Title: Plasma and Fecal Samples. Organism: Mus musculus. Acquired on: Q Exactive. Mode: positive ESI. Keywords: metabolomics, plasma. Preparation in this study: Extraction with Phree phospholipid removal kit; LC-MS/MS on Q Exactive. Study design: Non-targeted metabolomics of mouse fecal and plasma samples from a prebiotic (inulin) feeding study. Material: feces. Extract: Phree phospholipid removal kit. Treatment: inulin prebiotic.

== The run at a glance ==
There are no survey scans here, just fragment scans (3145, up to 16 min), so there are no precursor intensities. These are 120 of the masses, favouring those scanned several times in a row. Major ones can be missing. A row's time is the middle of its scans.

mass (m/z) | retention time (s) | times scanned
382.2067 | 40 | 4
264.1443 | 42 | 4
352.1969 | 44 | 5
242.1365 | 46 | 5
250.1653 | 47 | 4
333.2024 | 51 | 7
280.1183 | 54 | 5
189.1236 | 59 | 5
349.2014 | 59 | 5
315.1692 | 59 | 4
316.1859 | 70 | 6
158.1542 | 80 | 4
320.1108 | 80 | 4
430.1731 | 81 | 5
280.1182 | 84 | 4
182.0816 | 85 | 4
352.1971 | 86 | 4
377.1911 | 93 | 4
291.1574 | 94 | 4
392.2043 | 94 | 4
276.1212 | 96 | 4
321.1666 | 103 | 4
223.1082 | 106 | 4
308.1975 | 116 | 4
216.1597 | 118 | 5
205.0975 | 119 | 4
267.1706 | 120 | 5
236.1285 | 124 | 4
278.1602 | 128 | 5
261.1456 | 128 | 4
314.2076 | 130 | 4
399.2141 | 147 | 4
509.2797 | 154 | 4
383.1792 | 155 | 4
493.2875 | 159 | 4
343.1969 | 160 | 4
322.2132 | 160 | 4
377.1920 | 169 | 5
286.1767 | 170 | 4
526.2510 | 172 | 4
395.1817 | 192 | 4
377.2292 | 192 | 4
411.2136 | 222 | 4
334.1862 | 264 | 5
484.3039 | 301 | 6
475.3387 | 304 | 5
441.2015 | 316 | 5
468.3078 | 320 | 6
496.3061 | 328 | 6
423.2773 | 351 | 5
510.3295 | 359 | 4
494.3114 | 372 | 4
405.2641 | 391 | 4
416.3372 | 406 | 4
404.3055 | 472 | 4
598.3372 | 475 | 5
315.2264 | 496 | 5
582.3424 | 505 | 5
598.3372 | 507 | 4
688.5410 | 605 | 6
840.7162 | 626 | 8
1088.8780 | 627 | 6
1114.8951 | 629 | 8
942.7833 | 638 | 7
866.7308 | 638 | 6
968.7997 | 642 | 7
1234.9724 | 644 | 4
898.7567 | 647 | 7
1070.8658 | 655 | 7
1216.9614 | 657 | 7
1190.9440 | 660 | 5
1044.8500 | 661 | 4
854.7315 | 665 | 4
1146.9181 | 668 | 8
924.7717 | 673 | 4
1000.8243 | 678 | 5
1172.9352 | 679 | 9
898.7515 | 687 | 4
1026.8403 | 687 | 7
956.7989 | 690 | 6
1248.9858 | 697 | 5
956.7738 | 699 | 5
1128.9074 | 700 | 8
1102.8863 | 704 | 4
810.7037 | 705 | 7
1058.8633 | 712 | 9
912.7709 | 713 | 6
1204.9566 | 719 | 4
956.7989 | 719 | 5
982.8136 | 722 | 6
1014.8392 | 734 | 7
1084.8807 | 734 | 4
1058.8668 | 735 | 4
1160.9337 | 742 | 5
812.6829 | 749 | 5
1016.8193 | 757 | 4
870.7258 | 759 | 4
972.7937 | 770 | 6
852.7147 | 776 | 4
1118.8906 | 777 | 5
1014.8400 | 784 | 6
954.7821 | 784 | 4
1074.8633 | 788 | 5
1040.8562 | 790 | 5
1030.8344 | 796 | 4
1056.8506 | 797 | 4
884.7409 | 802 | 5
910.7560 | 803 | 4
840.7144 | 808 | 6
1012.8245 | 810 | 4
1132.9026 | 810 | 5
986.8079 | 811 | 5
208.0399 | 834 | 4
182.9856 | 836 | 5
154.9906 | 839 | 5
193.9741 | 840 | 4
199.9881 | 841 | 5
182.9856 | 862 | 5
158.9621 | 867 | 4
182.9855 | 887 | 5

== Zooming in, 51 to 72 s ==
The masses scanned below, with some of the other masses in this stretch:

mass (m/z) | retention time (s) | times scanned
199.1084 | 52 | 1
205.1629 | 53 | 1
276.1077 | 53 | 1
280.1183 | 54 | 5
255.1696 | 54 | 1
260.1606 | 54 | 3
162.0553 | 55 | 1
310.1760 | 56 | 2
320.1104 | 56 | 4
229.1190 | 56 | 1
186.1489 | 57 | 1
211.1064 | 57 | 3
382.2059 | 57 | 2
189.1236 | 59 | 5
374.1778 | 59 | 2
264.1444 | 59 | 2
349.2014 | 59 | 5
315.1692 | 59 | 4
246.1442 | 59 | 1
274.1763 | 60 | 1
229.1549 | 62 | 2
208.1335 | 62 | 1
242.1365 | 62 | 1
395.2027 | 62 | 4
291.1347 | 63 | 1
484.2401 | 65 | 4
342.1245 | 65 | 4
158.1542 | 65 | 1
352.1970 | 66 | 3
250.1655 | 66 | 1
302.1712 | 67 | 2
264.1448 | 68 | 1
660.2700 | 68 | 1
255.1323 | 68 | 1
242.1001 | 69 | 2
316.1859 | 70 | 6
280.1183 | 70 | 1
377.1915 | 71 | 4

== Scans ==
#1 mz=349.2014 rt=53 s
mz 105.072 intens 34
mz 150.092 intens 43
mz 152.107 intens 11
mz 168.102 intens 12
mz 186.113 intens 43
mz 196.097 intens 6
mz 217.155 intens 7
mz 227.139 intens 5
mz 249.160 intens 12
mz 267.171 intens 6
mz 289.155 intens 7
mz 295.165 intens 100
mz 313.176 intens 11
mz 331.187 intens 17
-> By mass alone: 152.107 C9H14NO+, 150.092 C9H12NO+. No confident formula. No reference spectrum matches.

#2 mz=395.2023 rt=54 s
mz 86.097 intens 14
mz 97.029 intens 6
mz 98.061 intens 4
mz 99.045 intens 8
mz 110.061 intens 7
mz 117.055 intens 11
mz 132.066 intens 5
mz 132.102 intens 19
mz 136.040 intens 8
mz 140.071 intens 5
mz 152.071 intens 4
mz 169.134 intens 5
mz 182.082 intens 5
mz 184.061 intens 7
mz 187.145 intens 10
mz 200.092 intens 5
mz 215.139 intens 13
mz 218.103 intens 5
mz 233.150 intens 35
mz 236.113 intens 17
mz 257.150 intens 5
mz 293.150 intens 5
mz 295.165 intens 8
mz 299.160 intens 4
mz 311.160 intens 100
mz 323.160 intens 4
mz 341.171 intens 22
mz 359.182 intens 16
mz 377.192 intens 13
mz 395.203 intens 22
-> Likely formula C16H30N2O9 ([M+H]+, ion C16H31N2O9+).
Peak formulas, by exact mass:
  m/z 86.097 C5H12N+
  m/z 97.029 C5H5O2+
  m/z 98.061 C5H8NO+
  m/z 99.045 C5H7O2+
  m/z 110.061 C6H8NO+
  m/z 117.055 C5H9O3+
  m/z 132.066 C5H10NO3+
  m/z 132.102 C6H14NO2+
  m/z 136.040 C7H6NO2+
  m/z 140.071 C7H10NO2+
  m/z 152.071 C8H10NO2+
  m/z 169.134 C9H17N2O+
  m/z 182.082 C9H12NO3+
  m/z 184.061 C8H10NO4+
  m/z 187.145 C9H19N2O2+
  m/z 200.092 C9H14NO4+
  m/z 215.139 C10H19N2O3+
  m/z 218.103 C9H16NO5+
  m/z 233.150 C10H21N2O4+
  m/z 236.113 C9H18NO6+
  m/z 257.150 C12H21N2O4+
  m/z 293.150 C15H21N2O4+
  m/z 295.165 C15H23N2O4+
  m/z 299.160 C14H23N2O5+
  m/z 311.160 C15H23N2O5+
  m/z 323.160 C16H23N2O5+
  m/z 341.171 C16H25N2O6+ (3 H2O lost)
  m/z 359.182 C16H27N2O7+ (2 H2O lost)
  m/z 377.192 C16H29N2O8+ (H2O lost)
  m/z 395.203 precursor

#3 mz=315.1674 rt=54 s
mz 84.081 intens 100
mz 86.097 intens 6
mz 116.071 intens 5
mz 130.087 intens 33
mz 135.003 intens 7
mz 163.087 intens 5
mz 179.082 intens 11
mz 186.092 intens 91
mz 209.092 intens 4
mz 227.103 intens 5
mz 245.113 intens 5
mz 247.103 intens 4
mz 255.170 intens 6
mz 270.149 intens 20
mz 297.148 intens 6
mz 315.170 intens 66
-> By mass alone: 130.087 C6H12NO2+, 86.097 C5H12N+, 84.081 C5H10N+. Often a marker: 84.081 (lysine or pipecolate immonium); isomers are possible. No confident formula. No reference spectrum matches.

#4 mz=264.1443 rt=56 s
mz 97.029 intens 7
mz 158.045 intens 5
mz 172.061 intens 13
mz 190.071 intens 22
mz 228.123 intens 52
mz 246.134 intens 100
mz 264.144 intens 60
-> Tentatively 3,4,5,6-tetrahydroxy-N-(3-methylbutyl)oxane-2-carboxamide, CC(C)CCNC(=O)C1OC(O)C(O)C(O)C1O or a related isomer (C11H21NO6, [M+H]+).
Peak formulas, by exact mass:
  m/z 97.029 C5H5O2+
  m/z 190.071 C7H12NO5+ (C4H10O lost)
  m/z 228.123 C11H18NO4+ (2 H2O lost)
  m/z 246.134 C11H20NO5+ (H2O lost)
  m/z 264.144 precursor

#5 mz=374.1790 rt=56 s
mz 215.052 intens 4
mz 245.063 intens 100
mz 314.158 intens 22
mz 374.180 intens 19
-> Likely formula C15H29NO8 ([M+Na]+, ion C15H29NNaO8+). This ion alone may not settle the call.
Peak formulas, by exact mass:
  m/z 215.052 C7H12NaO6+
  m/z 245.063 C8H14NaO7+
  m/z 314.158 C13H25NNaO6+ (C2H4O2 lost)
  m/z 374.180 precursor

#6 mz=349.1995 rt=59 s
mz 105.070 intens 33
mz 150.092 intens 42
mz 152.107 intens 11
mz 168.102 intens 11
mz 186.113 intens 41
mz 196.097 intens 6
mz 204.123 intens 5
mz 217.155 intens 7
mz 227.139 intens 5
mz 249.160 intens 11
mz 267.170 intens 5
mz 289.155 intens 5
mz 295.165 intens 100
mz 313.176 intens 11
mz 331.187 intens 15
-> Likely formula C15H28N2O7 ([M+H]+, ion C15H29N2O7+). Class: Carboxylic acids and derivatives.
Peak formulas, by exact mass:
  m/z 105.070 C8H9+
  m/z 150.092 C9H12NO+
  m/z 152.107 C9H14NO+
  m/z 168.102 C9H14NO2+
  m/z 186.113 C9H16NO3+
  m/z 204.123 C9H18NO4+
  m/z 217.155 C10H21N2O3+
  m/z 227.139 C11H19N2O3+
  m/z 249.160 C14H21N2O2+
  m/z 267.170 C14H23N2O3+
  m/z 295.165 C15H23N2O4+ (3 H2O lost)
  m/z 313.176 C15H25N2O5+ (2 H2O lost)
  m/z 331.187 C15H27N2O6+ (H2O lost)

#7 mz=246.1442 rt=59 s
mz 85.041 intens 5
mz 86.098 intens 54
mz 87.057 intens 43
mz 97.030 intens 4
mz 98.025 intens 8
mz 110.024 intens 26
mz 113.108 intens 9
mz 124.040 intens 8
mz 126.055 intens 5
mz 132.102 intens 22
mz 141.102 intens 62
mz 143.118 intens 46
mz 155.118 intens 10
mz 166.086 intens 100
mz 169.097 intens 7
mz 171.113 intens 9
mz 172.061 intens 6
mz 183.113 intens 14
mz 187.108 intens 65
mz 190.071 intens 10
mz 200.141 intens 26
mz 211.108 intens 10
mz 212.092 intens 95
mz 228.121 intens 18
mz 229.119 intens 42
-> Likely formula C10H19N3O4 ([M+H]+, ion C10H20N3O4+).
Possible structures for C10H19N3O4 [M+H]+ (probability):
  Asparaginyl-Isoleucine, CCC(C)C(NC(=O)C(N)CC(N)=O)C(=O)O: 18%
  Asn-Leu, CC(C)CC(NC(=O)C(N)CC(N)=O)C(=O)O: 4%
  not listed: 78%
Peak formulas, by exact mass:
  m/z 110.024 C5H4NO2+
  m/z 113.108 C6H13N2+
  m/z 124.040 C6H6NO2+
  m/z 126.055 C6H8NO2+
  m/z 132.102 C6H14NO2+
  m/z 141.102 C7H13N2O+
  m/z 143.118 C7H15N2O+
  m/z 155.118 C8H15N2O+ (C2H5NO3 lost)
  m/z 166.086 C9H12NO2+
  m/z 169.097 C8H13N2O2+ (C2H7NO2 lost)
  m/z 171.113 C8H15N2O2+ (C2H5NO2 lost)
  m/z 172.061 C7H10NO4+ (C3H10N2 lost)
  m/z 183.113 C9H15N2O2+ (CH5NO2 lost)
  m/z 187.108 C8H15N2O3+ (C2H5NO lost)
  m/z 211.108 C10H15N2O3+ (H2O + NH3 lost)
  m/z 229.119 C10H17N2O4+ (NH3 lost)

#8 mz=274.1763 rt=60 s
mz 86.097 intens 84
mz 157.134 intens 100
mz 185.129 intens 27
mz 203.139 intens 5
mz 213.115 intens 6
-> Likely formula C12H23N3O4 ([M+H]+, ion C12H24N3O4+). Class: Polypeptides.
Possible structures for C12H23N3O4 [M+H]+ (probability):
  Ile-Ala-Ala, CCC(C)C(N)C(=O)NC(C)C(=O)NC(C)C(=O)O: 13%
  Leu-Ala-Ala, CC(C)CC(N)C(=O)NC(C)C(=O)NC(C)C(=O)O: 7%
  Ala-Ile-Ala, CCC(C)C(NC(=O)C(C)N)C(=O)NC(C)C(=O)O: 5%
  Ala-Leu-Ala, CC(C)CC(NC(=O)C(C)N)C(=O)NC(C)C(=O)O: 3%
  not listed: 72%
Peak formulas, by exact mass:
  m/z 86.097 C5H12N+
  m/z 157.134 C8H17N2O+
  m/z 185.129 C9H17N2O2+ (C3H7NO2 lost)
  m/z 203.139 C9H19N2O3+ (C3H5NO lost)

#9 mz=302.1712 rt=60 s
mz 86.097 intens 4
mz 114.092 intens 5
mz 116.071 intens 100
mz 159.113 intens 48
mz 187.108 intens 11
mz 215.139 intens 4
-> [M+H]+ of C13H23N3O5; probably Ser-Val-Pro, CC(C)C(NC(=O)C(N)CO)C(=O)N1CCCC1C(=O)O or a near isomer.
Peak formulas, by exact mass:
  m/z 86.097 C5H12N+
  m/z 114.092 C6H12NO+
  m/z 116.071 C5H10NO2+
  m/z 159.113 C7H15N2O2+
  m/z 187.108 C8H15N2O3+
  m/z 215.139 C10H19N2O3+ (C3H5NO2 lost)

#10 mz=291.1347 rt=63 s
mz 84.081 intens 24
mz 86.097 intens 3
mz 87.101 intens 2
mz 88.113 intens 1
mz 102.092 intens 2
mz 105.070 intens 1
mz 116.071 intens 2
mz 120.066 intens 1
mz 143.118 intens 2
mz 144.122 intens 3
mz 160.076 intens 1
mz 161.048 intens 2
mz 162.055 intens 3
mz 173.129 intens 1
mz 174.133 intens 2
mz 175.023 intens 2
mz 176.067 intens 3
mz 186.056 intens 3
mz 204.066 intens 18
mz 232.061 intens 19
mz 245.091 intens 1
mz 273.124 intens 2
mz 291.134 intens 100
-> Ion formula C15H19N2O4+; adduct and structure open.
Possible structures (probability):
  C[N+](C)(C)CC(=O)Oc1ccc2[nH]cc(CC(=O)O)c2c1 as [M]+ (in silico): 7%
  2-(butanoylamino)-3-(5-hydroxy-1H-indol-3-yl)propanoic acid, CCCC(=O)NC(Cc1c[nH]c2ccc(O)cc12)C(=O)O as [M+H]+: 4%
  not listed: 89%
Peak formulas, by exact mass:
  m/z 84.081 C5H10N+
  m/z 86.097 C5H12N+
  m/z 88.113 C5H14N+
  m/z 102.092 C5H12NO+
  m/z 105.070 C8H9+
  m/z 116.071 C5H10NO2+
  m/z 120.066 C4H10NO3+
  m/z 143.118 C7H15N2O+
  m/z 160.076 C10H10NO+
  m/z 162.055 C9H8NO2+
  m/z 186.056 C11H8NO2+
  m/z 204.066 C11H10NO3+ (C4H9NO lost)
  m/z 232.061 C12H10NO4+ (C3H9N lost)
  m/z 273.124 C15H17N2O3+ (H2O lost)
  m/z 291.134 precursor

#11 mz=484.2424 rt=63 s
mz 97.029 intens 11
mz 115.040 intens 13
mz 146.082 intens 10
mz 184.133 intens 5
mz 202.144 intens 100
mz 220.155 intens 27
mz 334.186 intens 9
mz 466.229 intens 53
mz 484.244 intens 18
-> By mass alone: 146.082 C6H12NO3+, 115.040 C5H7O3+, 97.029 C5H5O2+. No confident formula. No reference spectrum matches.

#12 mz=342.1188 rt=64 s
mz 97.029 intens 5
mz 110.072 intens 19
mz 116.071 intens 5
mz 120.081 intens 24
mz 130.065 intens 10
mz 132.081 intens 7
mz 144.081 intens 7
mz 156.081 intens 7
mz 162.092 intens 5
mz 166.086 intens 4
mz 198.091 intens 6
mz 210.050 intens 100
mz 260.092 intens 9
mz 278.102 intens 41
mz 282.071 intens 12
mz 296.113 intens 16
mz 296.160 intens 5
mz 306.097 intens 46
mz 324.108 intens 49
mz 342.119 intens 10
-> Likely formula C15H19NO8 ([M+H]+, ion C15H20NO8+). Class: Carboxylic acids and derivatives.
Possible structures for C15H19NO8 [M+H]+ (probability):
  O=C(O)C(Cc1ccccc1)NC(=O)C1OC(O)C(O)C(O)C1O (in silico): 11%
  O=CC(O)C(O)C(O)C(O)C(=O)NC(Cc1ccccc1)C(=O)O (in silico): 5%
  not listed: 84%
Peak formulas, by exact mass:
  m/z 97.029 C5H5O2+
  m/z 116.071 C5H10NO2+
  m/z 120.081 C8H10N+
  m/z 130.065 C9H8N+
  m/z 132.081 C9H10N+
  m/z 144.081 C10H10N+
  m/z 156.081 C11H10N+
  m/z 162.092 C10H12NO+
  m/z 166.086 C9H12NO2+
  m/z 198.091 C13H12NO+
  m/z 260.092 C14H14NO4+
  m/z 278.102 C14H16NO5+ (CH2O2 + H2O lost)
  m/z 296.113 C14H18NO6+ (CH2O2 lost)
  m/z 306.097 C15H16NO6+ (2 H2O lost)
  m/z 324.108 C15H18NO7+ (H2O lost)
  m/z 342.119 precursor

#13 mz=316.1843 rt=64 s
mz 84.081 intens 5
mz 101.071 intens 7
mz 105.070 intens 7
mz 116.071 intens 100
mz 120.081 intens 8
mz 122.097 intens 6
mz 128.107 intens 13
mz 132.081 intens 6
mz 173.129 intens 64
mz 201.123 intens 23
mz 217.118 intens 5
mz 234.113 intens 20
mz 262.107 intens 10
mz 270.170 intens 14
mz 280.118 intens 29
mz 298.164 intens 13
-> By mass alone: 132.081 C9H10N+, 128.107 C7H14NO+, 122.097 C8H12N+, 120.081 C8H10N+, 116.071 C5H10NO2+, 105.070 C8H9+, 101.071 C4H9N2O+. No confident formula. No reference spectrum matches.

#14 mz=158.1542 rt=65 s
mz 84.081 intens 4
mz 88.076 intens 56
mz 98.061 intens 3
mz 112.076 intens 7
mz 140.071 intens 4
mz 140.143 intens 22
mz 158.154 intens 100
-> Likely formula C9H19NO ([M+H]+, ion C9H20NO+).
Possible structures for C9H19NO [M+H]+ (probability):
  N-pentylbutanamide, CCCCCNC(=O)CCC: 10%
  not listed: 90%
Peak formulas, by exact mass:
  m/z 84.081 C5H10N+ (C4H10O lost)
  m/z 88.076 C4H10NO+ (C5H10 lost)
  m/z 140.143 C9H18N+ (H2O lost)
  m/z 158.154 precursor

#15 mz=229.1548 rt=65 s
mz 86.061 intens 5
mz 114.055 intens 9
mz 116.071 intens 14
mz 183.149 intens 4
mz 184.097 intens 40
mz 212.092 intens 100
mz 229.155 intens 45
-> Likely formula C11H20N2O3 ([M+H]+, ion C11H21N2O3+). Much of the strong signal is not assigned to this ion.

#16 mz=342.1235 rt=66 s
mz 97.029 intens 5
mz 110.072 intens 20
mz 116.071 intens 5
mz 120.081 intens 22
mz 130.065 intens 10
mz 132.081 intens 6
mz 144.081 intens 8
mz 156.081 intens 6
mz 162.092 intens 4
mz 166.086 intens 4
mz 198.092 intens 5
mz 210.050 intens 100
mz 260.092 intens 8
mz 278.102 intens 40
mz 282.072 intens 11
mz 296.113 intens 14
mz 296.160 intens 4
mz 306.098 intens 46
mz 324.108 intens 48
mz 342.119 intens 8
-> By mass alone: 156.081 C11H10N+, 144.081 C10H10N+, 132.081 C9H10N+, 130.065 C9H8N+, 120.081 C8H10N+, 97.029 C5H5O2+. Often a marker: 120.081 (phenylalanine immonium); isomers are possible. No confident formula. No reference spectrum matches.

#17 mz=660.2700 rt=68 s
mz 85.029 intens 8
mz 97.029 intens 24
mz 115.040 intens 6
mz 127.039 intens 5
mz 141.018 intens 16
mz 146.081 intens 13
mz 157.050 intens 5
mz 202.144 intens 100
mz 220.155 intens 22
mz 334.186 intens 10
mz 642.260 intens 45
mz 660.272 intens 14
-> Precursor loses H2O to 642.260. Tentative formulas, best first: C26H46NO18+ 0.77; C39H38N3O7+ 0.15. Assuming C26H46NO18+: assigned ions: 642.260 C26H44NO17+, 334.186 C15H28NO7+, 220.155 C10H22NO4+, 202.144 C10H20NO3+, 157.050 C7H9O4+, 146.081 C6H12NO3+, 141.018 C6H5O4+, 127.039 C6H7O3+, 115.040 C5H7O3+, 97.029 C5H5O2+, 85.029 C4H5O2+. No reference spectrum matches.

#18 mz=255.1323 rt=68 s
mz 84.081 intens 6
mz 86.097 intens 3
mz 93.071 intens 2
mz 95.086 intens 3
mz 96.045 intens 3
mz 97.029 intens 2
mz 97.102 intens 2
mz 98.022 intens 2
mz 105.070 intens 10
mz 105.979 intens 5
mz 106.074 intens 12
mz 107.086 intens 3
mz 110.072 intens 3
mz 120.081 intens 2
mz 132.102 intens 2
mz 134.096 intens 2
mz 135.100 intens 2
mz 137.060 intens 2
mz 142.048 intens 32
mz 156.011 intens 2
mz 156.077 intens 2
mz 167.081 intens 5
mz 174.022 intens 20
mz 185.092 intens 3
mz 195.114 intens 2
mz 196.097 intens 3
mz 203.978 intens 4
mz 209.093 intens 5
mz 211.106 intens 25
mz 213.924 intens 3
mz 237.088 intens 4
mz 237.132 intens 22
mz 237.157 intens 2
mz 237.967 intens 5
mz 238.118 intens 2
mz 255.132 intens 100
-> Likely formula C10H20N2O4 ([M+Na]+, ion C10H20N2NaO4+). A better scan would help confirm this.
Peak formulas, by exact mass:
  m/z 84.081 C5H10N+
  m/z 86.097 C5H12N+
  m/z 93.071 C7H9+
  m/z 95.086 C7H11+
  m/z 96.045 C5H6NO+
  m/z 97.029 C5H5O2+
  m/z 97.102 C7H13+
  m/z 98.022 C2H5NNaO2+
  m/z 105.070 C8H9+
  m/z 107.086 C8H11+
  m/z 120.081 C8H10N+
  m/z 132.102 C6H14NO2+
  m/z 134.096 C9H12N+
  m/z 137.060 C8H9O2+
  m/z 142.048 C4H9NNaO3+
  m/z 167.081 C8H11N2O2+
  m/z 185.092 C8H13N2O3+
  m/z 195.114 C10H15N2O2+
  m/z 196.097 C10H14NO3+
  m/z 211.106 C8H16N2NaO3+ (C2H4O lost)
  m/z 255.132 precursor

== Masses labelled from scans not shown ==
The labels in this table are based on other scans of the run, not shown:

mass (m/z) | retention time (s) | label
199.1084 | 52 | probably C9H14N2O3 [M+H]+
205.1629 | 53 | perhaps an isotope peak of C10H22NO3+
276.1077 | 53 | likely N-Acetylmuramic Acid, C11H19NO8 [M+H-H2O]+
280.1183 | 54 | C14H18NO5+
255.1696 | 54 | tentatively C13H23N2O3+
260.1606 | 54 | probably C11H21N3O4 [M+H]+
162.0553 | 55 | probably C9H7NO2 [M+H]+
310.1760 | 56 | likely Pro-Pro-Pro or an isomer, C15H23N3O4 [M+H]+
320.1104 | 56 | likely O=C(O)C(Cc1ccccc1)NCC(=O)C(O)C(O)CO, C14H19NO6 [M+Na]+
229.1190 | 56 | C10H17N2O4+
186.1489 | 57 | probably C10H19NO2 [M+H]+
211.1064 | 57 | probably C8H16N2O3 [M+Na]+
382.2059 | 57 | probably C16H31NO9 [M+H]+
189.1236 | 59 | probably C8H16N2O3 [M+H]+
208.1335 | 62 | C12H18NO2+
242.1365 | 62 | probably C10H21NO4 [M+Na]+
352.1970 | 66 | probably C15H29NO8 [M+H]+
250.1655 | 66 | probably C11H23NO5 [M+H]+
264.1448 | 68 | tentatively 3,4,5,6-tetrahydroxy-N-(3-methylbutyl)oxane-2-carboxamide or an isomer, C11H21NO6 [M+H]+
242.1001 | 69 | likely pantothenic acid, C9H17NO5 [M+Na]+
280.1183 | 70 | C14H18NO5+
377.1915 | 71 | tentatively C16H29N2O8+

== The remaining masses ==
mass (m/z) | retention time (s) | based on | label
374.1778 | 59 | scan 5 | probably C15H29NO8 [M+Na]+
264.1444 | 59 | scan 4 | tentatively 3,4,5,6-tetrahydroxy-N-(3-methylbutyl)oxane-2-carboxamide or an isomer, C11H21NO6 [M+H]+
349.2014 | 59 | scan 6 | probably C15H28N2O7 [M+H]+
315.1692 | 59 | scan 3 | no label
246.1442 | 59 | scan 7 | probably C10H19N3O4 [M+H]+
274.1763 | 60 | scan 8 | probably C12H23N3O4 [M+H]+
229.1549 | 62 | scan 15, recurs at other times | probably C11H20N2O3 [M+H]+ (the spectrum may be mixed) (perhaps background, or a peak's tail)
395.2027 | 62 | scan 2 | probably C16H30N2O9 [M+H]+
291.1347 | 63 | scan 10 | C15H19N2O4+
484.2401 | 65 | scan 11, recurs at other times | no label (perhaps background, or a peak's tail)
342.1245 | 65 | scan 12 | probably C15H19NO8 [M+H]+
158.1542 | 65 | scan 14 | probably C9H19NO [M+H]+
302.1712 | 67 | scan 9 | likely Ser-Val-Pro or an isomer, C13H23N3O5 [M+H]+
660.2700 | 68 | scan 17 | no label
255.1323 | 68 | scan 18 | probably C10H20N2O4 [M+Na]+
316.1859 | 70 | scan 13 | no label